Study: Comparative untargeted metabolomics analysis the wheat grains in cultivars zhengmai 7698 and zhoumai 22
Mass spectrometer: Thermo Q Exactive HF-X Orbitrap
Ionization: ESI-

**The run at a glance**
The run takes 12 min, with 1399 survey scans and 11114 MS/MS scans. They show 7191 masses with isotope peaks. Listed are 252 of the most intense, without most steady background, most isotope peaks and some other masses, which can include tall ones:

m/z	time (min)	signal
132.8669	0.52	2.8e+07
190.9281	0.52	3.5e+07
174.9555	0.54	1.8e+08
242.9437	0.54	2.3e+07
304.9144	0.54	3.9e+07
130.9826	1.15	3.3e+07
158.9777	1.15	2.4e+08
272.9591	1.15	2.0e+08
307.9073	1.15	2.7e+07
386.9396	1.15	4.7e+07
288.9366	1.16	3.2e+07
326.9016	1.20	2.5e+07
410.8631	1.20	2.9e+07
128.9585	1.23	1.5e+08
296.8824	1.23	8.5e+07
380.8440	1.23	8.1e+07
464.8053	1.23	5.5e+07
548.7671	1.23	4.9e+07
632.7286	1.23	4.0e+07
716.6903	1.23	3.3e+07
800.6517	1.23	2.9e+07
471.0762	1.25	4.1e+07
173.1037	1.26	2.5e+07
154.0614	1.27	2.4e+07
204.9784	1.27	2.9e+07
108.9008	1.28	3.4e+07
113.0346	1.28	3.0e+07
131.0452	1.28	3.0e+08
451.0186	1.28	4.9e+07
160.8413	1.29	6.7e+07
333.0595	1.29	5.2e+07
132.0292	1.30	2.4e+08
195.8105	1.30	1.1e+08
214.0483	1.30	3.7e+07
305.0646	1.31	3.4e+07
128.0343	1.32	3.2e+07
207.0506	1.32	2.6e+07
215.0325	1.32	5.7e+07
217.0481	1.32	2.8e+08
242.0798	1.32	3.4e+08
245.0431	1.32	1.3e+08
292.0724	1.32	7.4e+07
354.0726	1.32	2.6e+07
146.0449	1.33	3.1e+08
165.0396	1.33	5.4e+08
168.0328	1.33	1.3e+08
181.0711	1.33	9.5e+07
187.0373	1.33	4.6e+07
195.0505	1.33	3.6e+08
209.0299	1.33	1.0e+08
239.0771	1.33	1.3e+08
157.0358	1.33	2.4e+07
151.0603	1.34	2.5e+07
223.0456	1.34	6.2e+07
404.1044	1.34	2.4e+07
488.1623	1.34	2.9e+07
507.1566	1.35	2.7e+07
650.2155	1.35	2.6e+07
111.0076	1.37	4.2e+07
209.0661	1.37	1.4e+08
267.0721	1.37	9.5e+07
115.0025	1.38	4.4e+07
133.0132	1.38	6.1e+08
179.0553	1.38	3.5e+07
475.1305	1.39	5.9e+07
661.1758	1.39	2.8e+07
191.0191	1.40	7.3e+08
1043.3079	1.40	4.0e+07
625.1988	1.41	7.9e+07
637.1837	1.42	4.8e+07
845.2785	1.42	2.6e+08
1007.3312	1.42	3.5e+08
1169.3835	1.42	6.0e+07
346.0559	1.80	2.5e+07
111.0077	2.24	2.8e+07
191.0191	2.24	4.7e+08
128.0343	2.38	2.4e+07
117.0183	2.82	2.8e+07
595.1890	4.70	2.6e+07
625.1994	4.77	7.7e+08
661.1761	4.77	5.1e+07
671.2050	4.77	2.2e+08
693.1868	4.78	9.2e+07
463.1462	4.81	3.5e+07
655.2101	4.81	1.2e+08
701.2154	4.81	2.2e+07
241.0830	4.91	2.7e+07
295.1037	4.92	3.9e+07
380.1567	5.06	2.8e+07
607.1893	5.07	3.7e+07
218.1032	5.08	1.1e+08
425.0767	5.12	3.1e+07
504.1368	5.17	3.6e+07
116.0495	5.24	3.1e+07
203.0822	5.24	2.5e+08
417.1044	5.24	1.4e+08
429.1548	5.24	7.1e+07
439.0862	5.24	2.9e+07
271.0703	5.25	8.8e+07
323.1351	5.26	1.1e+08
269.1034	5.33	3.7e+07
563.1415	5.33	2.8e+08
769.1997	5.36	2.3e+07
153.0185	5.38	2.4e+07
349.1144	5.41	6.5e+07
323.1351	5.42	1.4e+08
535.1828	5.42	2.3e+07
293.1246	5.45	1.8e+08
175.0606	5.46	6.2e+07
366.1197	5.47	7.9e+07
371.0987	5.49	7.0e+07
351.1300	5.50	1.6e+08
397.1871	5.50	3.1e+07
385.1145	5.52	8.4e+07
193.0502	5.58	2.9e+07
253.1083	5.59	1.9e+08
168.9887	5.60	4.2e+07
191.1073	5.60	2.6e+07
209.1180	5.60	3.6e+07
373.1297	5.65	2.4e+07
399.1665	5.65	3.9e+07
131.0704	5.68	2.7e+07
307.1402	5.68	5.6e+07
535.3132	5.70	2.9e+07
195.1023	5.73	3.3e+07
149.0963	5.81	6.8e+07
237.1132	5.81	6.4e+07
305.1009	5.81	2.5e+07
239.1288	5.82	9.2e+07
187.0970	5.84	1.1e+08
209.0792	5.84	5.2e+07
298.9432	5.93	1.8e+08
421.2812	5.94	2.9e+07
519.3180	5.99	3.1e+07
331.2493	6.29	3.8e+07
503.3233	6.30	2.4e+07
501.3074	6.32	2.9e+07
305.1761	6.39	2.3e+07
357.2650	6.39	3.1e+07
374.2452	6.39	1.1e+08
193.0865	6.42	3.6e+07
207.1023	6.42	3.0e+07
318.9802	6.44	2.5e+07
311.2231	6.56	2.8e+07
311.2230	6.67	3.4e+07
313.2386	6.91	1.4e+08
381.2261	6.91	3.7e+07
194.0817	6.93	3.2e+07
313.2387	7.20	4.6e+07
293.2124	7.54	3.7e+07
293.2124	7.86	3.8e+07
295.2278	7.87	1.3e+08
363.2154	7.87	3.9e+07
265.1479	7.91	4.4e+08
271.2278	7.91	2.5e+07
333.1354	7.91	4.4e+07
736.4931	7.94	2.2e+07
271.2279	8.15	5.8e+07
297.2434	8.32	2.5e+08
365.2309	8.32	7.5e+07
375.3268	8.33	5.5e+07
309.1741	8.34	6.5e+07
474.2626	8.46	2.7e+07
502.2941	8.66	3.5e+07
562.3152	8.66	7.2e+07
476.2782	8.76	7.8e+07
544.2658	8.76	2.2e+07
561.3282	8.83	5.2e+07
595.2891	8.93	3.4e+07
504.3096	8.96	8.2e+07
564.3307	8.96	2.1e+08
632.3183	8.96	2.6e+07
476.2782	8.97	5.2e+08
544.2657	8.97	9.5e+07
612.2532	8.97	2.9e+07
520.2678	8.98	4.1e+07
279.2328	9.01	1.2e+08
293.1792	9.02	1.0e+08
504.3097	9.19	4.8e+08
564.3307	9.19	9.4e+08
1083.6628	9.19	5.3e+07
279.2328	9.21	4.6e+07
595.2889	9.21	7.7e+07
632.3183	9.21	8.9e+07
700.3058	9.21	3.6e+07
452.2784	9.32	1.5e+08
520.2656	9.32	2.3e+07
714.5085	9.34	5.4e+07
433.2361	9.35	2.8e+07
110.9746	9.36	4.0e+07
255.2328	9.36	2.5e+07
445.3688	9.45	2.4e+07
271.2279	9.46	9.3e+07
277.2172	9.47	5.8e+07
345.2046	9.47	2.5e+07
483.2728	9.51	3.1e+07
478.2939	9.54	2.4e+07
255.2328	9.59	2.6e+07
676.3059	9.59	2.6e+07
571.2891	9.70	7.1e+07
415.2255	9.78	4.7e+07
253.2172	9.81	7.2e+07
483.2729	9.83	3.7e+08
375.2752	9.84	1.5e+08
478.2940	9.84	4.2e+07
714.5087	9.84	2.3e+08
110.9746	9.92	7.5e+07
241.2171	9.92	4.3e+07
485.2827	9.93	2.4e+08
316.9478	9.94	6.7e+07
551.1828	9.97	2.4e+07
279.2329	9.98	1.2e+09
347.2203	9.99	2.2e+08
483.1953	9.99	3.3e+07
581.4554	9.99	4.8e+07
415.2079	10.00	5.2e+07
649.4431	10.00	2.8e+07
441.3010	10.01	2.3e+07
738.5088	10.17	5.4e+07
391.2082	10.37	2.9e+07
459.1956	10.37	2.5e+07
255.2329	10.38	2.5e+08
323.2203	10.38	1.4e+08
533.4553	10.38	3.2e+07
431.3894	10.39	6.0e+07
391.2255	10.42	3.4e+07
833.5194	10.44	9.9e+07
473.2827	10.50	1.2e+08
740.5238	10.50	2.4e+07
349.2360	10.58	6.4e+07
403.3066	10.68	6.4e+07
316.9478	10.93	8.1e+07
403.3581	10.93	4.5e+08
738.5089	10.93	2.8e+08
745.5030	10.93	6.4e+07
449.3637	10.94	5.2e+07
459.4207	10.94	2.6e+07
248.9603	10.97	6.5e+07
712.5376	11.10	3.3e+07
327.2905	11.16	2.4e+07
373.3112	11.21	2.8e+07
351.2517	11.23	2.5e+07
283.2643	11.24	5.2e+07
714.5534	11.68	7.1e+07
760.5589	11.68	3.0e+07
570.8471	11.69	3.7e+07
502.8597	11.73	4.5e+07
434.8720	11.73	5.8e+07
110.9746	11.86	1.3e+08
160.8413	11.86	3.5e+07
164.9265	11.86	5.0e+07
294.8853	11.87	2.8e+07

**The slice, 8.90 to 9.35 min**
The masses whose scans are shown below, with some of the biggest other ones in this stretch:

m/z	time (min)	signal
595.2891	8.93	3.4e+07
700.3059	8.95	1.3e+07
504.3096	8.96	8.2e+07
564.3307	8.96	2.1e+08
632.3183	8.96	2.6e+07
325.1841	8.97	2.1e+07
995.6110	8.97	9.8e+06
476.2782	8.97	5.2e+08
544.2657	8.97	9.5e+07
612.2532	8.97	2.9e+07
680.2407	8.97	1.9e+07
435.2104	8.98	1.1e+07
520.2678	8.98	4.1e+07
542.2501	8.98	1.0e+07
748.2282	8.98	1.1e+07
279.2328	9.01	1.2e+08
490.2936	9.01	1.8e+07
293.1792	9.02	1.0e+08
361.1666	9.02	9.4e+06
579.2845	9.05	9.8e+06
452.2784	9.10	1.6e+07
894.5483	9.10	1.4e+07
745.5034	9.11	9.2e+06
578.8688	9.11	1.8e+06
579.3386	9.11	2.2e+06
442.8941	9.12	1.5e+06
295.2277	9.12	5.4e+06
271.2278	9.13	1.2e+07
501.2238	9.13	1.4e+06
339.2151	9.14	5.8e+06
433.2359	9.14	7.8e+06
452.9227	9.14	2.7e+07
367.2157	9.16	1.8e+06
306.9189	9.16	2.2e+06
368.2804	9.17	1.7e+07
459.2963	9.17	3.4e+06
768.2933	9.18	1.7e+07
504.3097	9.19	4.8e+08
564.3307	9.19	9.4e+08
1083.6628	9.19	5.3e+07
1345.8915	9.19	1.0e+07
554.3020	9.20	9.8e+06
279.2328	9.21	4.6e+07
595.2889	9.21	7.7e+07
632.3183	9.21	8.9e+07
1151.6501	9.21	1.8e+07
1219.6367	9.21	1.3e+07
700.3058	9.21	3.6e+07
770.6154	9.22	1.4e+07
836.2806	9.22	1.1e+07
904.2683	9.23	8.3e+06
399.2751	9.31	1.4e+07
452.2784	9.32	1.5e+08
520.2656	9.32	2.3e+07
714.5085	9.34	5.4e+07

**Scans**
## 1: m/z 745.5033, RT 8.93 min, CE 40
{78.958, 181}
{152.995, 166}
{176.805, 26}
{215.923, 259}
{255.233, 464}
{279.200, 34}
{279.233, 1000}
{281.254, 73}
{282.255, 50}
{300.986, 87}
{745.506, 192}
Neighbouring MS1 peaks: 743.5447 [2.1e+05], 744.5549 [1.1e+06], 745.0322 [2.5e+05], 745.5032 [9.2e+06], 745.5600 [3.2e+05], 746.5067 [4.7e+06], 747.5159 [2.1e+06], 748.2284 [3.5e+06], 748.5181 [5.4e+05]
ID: phosphatidylglycerol (or its isomer BMP); PG 16:0_18:2; C40H75O10P; [M-H]-. Chain lengths come from the fragments; sn-positions and double-bond positions are open.
Peak assignments: 78.958 O3P- | 152.995 C3H6O5P-

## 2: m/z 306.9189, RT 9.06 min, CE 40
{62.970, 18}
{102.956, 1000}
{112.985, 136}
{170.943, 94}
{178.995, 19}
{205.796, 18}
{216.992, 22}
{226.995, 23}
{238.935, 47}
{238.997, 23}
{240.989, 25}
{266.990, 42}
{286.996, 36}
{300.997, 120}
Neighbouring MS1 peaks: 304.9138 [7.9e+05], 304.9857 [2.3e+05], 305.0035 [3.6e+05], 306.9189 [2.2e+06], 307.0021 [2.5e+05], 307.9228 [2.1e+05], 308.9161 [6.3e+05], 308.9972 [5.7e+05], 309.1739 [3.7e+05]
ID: Reads as inorganic or metal-containing ion. Confidence 0.80.

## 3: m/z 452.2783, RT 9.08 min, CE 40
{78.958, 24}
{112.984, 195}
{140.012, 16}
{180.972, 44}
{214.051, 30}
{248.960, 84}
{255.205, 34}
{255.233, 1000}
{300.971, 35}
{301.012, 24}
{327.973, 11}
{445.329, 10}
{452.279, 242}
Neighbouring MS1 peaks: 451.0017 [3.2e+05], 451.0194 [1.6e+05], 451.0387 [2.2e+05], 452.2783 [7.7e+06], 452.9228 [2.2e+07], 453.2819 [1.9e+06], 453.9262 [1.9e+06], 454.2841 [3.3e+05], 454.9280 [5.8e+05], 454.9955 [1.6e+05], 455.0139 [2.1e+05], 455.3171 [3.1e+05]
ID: Ion formula probably C21H43NO7P-. This scan alone may not settle the call. The spectrum may be mixed.

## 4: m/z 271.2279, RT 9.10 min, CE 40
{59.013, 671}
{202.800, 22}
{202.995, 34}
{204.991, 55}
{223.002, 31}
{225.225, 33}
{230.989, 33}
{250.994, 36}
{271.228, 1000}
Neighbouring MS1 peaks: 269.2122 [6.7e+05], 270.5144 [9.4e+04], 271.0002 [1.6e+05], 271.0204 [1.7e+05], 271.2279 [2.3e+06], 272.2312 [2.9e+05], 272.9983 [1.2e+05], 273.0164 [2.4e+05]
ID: Formula candidates: C16H31O3-, score 0.86.

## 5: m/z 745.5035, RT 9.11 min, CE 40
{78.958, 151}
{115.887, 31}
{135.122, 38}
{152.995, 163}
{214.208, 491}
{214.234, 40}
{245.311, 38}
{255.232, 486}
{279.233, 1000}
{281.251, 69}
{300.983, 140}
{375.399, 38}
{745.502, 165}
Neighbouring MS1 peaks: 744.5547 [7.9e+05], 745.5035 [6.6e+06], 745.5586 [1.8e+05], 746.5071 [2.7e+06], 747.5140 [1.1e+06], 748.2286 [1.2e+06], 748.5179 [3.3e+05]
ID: Level 3: PG 16:0_18:2 | C40H75O10P | [M-H]-. Chain lengths come from the fragments; sn-positions and double-bond positions are open.
Peak assignments: 78.958 O3P- | 152.995 C3H6O5P- | 255.232 C16H31O2- | 745.502 C40H74O10P- precursor

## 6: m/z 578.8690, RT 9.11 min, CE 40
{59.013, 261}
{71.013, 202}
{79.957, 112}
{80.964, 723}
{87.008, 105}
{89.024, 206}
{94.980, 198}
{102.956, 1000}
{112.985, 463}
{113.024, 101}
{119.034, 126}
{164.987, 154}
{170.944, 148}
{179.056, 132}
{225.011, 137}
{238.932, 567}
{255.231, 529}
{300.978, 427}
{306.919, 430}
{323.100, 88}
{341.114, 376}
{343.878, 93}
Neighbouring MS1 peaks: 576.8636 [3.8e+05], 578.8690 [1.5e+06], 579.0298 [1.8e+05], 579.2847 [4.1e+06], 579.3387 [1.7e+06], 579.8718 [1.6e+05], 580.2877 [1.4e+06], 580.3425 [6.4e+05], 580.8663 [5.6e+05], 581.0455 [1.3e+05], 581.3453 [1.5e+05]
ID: No annotation. The spectrum may be mixed.

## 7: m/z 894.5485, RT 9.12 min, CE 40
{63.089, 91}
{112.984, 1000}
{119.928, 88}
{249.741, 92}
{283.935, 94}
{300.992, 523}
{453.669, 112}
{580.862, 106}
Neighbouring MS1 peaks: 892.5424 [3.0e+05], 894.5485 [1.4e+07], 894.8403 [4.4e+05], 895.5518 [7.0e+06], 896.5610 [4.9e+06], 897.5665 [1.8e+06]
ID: Ion formula probably C46H82NNaO12P-. This ion alone may not settle the call. Confidence 0.75.
Peak assignments: 112.984 C2H2NaO4- | 300.992 C5H11NaO11P-

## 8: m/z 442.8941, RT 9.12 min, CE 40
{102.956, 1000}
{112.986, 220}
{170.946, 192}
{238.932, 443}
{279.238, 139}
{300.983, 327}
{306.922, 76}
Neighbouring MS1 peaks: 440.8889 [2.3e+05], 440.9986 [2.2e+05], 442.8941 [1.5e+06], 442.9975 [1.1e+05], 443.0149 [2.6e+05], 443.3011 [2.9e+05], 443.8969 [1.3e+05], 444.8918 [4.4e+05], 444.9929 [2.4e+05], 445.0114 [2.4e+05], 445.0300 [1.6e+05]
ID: Reads as inorganic or metal-containing ion. Confidence 0.80.

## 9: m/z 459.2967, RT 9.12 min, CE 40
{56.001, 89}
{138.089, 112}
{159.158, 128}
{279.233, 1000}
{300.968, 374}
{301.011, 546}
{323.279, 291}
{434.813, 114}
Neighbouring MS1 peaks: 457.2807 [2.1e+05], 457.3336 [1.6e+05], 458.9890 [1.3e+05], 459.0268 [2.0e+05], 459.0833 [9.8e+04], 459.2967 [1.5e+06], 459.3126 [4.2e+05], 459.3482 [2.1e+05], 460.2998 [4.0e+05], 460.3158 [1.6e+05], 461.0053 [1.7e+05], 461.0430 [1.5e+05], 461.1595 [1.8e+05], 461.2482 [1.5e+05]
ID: Ion formula probably C24H43O8-.

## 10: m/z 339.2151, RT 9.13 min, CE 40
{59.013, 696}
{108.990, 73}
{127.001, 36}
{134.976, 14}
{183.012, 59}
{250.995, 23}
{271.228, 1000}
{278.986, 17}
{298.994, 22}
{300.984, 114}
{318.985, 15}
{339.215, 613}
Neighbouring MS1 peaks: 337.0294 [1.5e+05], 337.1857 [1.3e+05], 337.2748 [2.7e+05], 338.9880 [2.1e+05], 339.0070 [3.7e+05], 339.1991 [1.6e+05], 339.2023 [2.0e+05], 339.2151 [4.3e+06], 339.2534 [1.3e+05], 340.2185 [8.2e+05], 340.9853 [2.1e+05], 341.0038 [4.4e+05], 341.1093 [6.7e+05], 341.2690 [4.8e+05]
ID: The ion is C17H32NaO5-. This ion alone may not settle the call.

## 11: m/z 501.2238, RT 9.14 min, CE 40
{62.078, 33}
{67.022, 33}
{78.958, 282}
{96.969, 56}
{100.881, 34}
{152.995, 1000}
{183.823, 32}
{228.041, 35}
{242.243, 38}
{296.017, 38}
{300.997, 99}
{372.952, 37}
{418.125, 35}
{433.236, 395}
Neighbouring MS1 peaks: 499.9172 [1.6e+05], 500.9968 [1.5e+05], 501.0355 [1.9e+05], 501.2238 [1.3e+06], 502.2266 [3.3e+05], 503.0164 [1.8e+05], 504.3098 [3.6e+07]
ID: Tentatively the lipid LPA 18:2 (C21H39O7P, [M-H+HCOONa]-). This ion alone may not settle the call. Confidence 0.70.
Peak assignments: 78.958 O3P- | 96.969 H2O4P-

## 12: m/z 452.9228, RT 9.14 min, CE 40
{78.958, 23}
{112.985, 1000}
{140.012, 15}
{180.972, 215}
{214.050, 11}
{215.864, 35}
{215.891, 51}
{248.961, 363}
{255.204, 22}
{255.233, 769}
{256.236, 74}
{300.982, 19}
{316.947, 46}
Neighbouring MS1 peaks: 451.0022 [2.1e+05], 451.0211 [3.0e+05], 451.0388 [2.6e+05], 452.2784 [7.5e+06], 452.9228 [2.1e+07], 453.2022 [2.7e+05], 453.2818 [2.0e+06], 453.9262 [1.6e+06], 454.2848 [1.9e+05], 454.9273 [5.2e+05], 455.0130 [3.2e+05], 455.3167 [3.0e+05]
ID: Reads as inorganic or metal-containing ion. Confidence 0.80.

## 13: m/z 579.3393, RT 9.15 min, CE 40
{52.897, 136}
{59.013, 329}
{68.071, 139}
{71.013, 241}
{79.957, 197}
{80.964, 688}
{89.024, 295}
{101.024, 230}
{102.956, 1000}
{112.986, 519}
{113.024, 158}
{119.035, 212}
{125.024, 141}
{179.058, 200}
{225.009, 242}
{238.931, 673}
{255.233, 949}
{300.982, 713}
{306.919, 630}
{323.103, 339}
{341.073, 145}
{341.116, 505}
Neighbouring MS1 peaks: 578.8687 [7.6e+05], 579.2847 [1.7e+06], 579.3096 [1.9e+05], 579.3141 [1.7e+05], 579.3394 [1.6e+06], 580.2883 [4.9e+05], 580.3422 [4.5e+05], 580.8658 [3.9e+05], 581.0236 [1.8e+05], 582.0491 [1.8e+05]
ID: Ion formula probably C28H51O12-. The spectrum may be mixed.

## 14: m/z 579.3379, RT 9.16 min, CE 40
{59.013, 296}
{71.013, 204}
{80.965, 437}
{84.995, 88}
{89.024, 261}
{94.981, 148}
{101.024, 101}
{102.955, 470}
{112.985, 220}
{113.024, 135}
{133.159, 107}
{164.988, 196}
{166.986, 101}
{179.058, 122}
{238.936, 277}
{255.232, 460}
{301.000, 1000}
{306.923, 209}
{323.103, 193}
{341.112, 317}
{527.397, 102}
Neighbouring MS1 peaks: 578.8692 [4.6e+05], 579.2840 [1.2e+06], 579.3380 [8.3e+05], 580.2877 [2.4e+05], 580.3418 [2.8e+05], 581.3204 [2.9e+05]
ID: Likely formula C28H52O12 ([M-H]-, ion C28H51O12-). The spectrum may be mixed.

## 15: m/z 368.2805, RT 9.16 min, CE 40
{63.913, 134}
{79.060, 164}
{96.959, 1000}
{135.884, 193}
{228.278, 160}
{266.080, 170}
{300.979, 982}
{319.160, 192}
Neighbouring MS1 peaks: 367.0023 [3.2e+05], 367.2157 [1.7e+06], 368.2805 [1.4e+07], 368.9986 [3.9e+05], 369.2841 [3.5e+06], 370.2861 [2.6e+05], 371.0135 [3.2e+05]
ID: Ion formula probably C21H38NO4-. This ion alone may not settle the call.

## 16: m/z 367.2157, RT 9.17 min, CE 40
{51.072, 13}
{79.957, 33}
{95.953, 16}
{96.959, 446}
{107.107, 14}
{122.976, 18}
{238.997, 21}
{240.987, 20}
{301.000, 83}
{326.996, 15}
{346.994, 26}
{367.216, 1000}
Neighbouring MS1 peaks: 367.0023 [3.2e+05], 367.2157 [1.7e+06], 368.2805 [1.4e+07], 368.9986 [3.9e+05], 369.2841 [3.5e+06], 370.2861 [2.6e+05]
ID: Formula candidates: C17H35O6S-, score 0.20.

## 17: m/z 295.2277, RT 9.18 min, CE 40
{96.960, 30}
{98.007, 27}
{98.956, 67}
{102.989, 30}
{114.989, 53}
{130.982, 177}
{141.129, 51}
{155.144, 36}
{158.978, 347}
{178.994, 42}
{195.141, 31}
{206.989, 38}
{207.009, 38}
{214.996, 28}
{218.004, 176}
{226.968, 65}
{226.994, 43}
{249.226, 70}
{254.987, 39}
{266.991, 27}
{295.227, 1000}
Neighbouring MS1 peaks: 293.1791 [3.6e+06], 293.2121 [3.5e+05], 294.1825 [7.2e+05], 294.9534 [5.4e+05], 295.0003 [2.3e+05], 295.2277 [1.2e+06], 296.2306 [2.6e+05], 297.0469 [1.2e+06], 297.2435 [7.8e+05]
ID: Ion formula probably C18H31O3-. The call may need more than this one scan.

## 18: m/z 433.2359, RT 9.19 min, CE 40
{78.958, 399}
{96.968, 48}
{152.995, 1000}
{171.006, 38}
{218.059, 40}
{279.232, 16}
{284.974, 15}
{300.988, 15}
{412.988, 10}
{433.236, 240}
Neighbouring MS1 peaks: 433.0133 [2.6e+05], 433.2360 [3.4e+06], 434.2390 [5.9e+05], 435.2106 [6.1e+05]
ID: Comes out with scan 11, and the two masses fit one molecule, C21H39O7P, as [M-H+HCOONa]- there and [M-H]- here. So this ion is probably C21H38O7P-.
Peak assignments: 78.958 O3P- | 96.968 H2O4P- | 152.995 C3H6O5P- | 433.236 C21H38O7P- precursor

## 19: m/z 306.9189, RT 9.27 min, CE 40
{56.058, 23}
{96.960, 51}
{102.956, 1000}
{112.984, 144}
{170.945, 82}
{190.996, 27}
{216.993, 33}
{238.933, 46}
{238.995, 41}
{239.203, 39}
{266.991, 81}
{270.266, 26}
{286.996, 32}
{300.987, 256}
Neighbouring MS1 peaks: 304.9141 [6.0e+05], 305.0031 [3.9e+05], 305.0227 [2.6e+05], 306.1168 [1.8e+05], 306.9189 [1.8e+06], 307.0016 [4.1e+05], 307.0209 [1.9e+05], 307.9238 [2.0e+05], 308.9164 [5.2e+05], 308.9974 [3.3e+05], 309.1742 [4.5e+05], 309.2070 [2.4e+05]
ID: Reads as inorganic or metal-containing ion. Confidence 0.80.

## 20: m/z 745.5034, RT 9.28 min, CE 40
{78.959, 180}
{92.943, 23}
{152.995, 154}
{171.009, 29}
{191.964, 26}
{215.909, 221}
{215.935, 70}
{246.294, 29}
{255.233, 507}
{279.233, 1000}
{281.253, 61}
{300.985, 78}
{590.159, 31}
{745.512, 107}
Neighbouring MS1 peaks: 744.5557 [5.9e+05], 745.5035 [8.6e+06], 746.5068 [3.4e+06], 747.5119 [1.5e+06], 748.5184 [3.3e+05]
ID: The ion is C40H74O10P-. This scan alone may not settle the call.

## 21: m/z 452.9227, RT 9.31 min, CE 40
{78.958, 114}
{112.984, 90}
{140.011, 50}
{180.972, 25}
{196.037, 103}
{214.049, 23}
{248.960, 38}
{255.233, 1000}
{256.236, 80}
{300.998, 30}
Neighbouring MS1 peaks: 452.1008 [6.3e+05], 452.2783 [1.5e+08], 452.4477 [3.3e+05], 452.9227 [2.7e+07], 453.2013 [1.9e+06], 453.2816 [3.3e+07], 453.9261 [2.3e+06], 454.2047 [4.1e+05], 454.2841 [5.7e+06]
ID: Reads as inorganic or metal-containing ion. This scan alone may not settle the call. Confidence 0.78. The spectrum may be mixed.

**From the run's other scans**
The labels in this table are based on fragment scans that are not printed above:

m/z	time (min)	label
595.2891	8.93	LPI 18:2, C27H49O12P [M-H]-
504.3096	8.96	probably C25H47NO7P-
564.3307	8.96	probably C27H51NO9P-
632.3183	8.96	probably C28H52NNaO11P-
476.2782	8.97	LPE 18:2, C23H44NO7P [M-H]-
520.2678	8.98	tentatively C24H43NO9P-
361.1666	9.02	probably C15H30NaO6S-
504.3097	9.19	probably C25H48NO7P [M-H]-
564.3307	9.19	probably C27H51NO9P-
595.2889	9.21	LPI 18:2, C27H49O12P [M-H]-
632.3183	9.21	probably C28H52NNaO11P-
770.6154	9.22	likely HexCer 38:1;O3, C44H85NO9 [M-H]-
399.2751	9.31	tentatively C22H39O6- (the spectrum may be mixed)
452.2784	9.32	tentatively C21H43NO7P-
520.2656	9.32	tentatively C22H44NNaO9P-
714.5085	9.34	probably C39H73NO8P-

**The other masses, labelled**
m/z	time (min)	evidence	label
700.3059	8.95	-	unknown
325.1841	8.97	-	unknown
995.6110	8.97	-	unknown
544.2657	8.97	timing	probably [M-H+HCOONa]- of the molecule that gives 476.2782 (LPE 18:2)
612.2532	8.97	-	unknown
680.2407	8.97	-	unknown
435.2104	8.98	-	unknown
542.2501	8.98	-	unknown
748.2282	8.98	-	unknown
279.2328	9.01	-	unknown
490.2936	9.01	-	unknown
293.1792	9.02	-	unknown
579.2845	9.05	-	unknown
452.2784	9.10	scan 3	tentatively C21H43NO7P- (the spectrum may be mixed)
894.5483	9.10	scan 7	tentatively C46H82NNaO12P-
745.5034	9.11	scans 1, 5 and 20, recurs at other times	PG 16:0_18:2 or its isomer BMP, C40H75O10P [M-H]- (perhaps background, or a peak's tail)
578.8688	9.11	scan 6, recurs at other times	unknown (perhaps background, or a peak's tail)
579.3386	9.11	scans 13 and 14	probably C28H52O12 [M-H]- (the spectrum may be mixed)
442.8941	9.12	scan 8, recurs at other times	probably an inorganic or metal-containing ion (perhaps background, or a peak's tail)
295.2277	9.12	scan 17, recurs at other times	tentatively C18H31O3- (perhaps background, or a peak's tail)
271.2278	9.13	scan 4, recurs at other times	unknown (perhaps background, or a peak's tail)
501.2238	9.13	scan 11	tentatively LPA 18:2, C21H39O7P [M-H+HCOONa]-
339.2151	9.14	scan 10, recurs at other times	probably C17H32NaO5- (perhaps background, or a peak's tail)
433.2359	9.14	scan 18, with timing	probably [M-H]- of the molecule that gives 501.2238 (tentatively LPA 18:2)
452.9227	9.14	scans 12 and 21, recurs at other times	probably an inorganic or metal-containing ion (perhaps background, or a peak's tail)
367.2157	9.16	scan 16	unknown
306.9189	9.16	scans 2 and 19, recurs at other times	probably an inorganic or metal-containing ion (perhaps background, or a peak's tail)
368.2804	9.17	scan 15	tentatively C21H38NO4-
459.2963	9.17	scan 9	tentatively C24H43O8-
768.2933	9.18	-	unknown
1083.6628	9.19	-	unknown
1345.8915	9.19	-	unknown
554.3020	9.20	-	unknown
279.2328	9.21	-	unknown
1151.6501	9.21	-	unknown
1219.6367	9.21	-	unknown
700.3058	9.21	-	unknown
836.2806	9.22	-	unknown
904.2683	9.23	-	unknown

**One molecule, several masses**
- At 8.97 min, 2 masses probably come from one molecule, LPE 18:2 (C23H44NO7P): 476.2782 [M-H]- and 544.2657 [M-H+HCOONa]-.
- At 9.13 min, 2 masses probably come from one molecule, tentatively LPA 18:2 (C21H39O7P): 501.2238 [M-H+HCOONa]- and 433.2359 [M-H]-.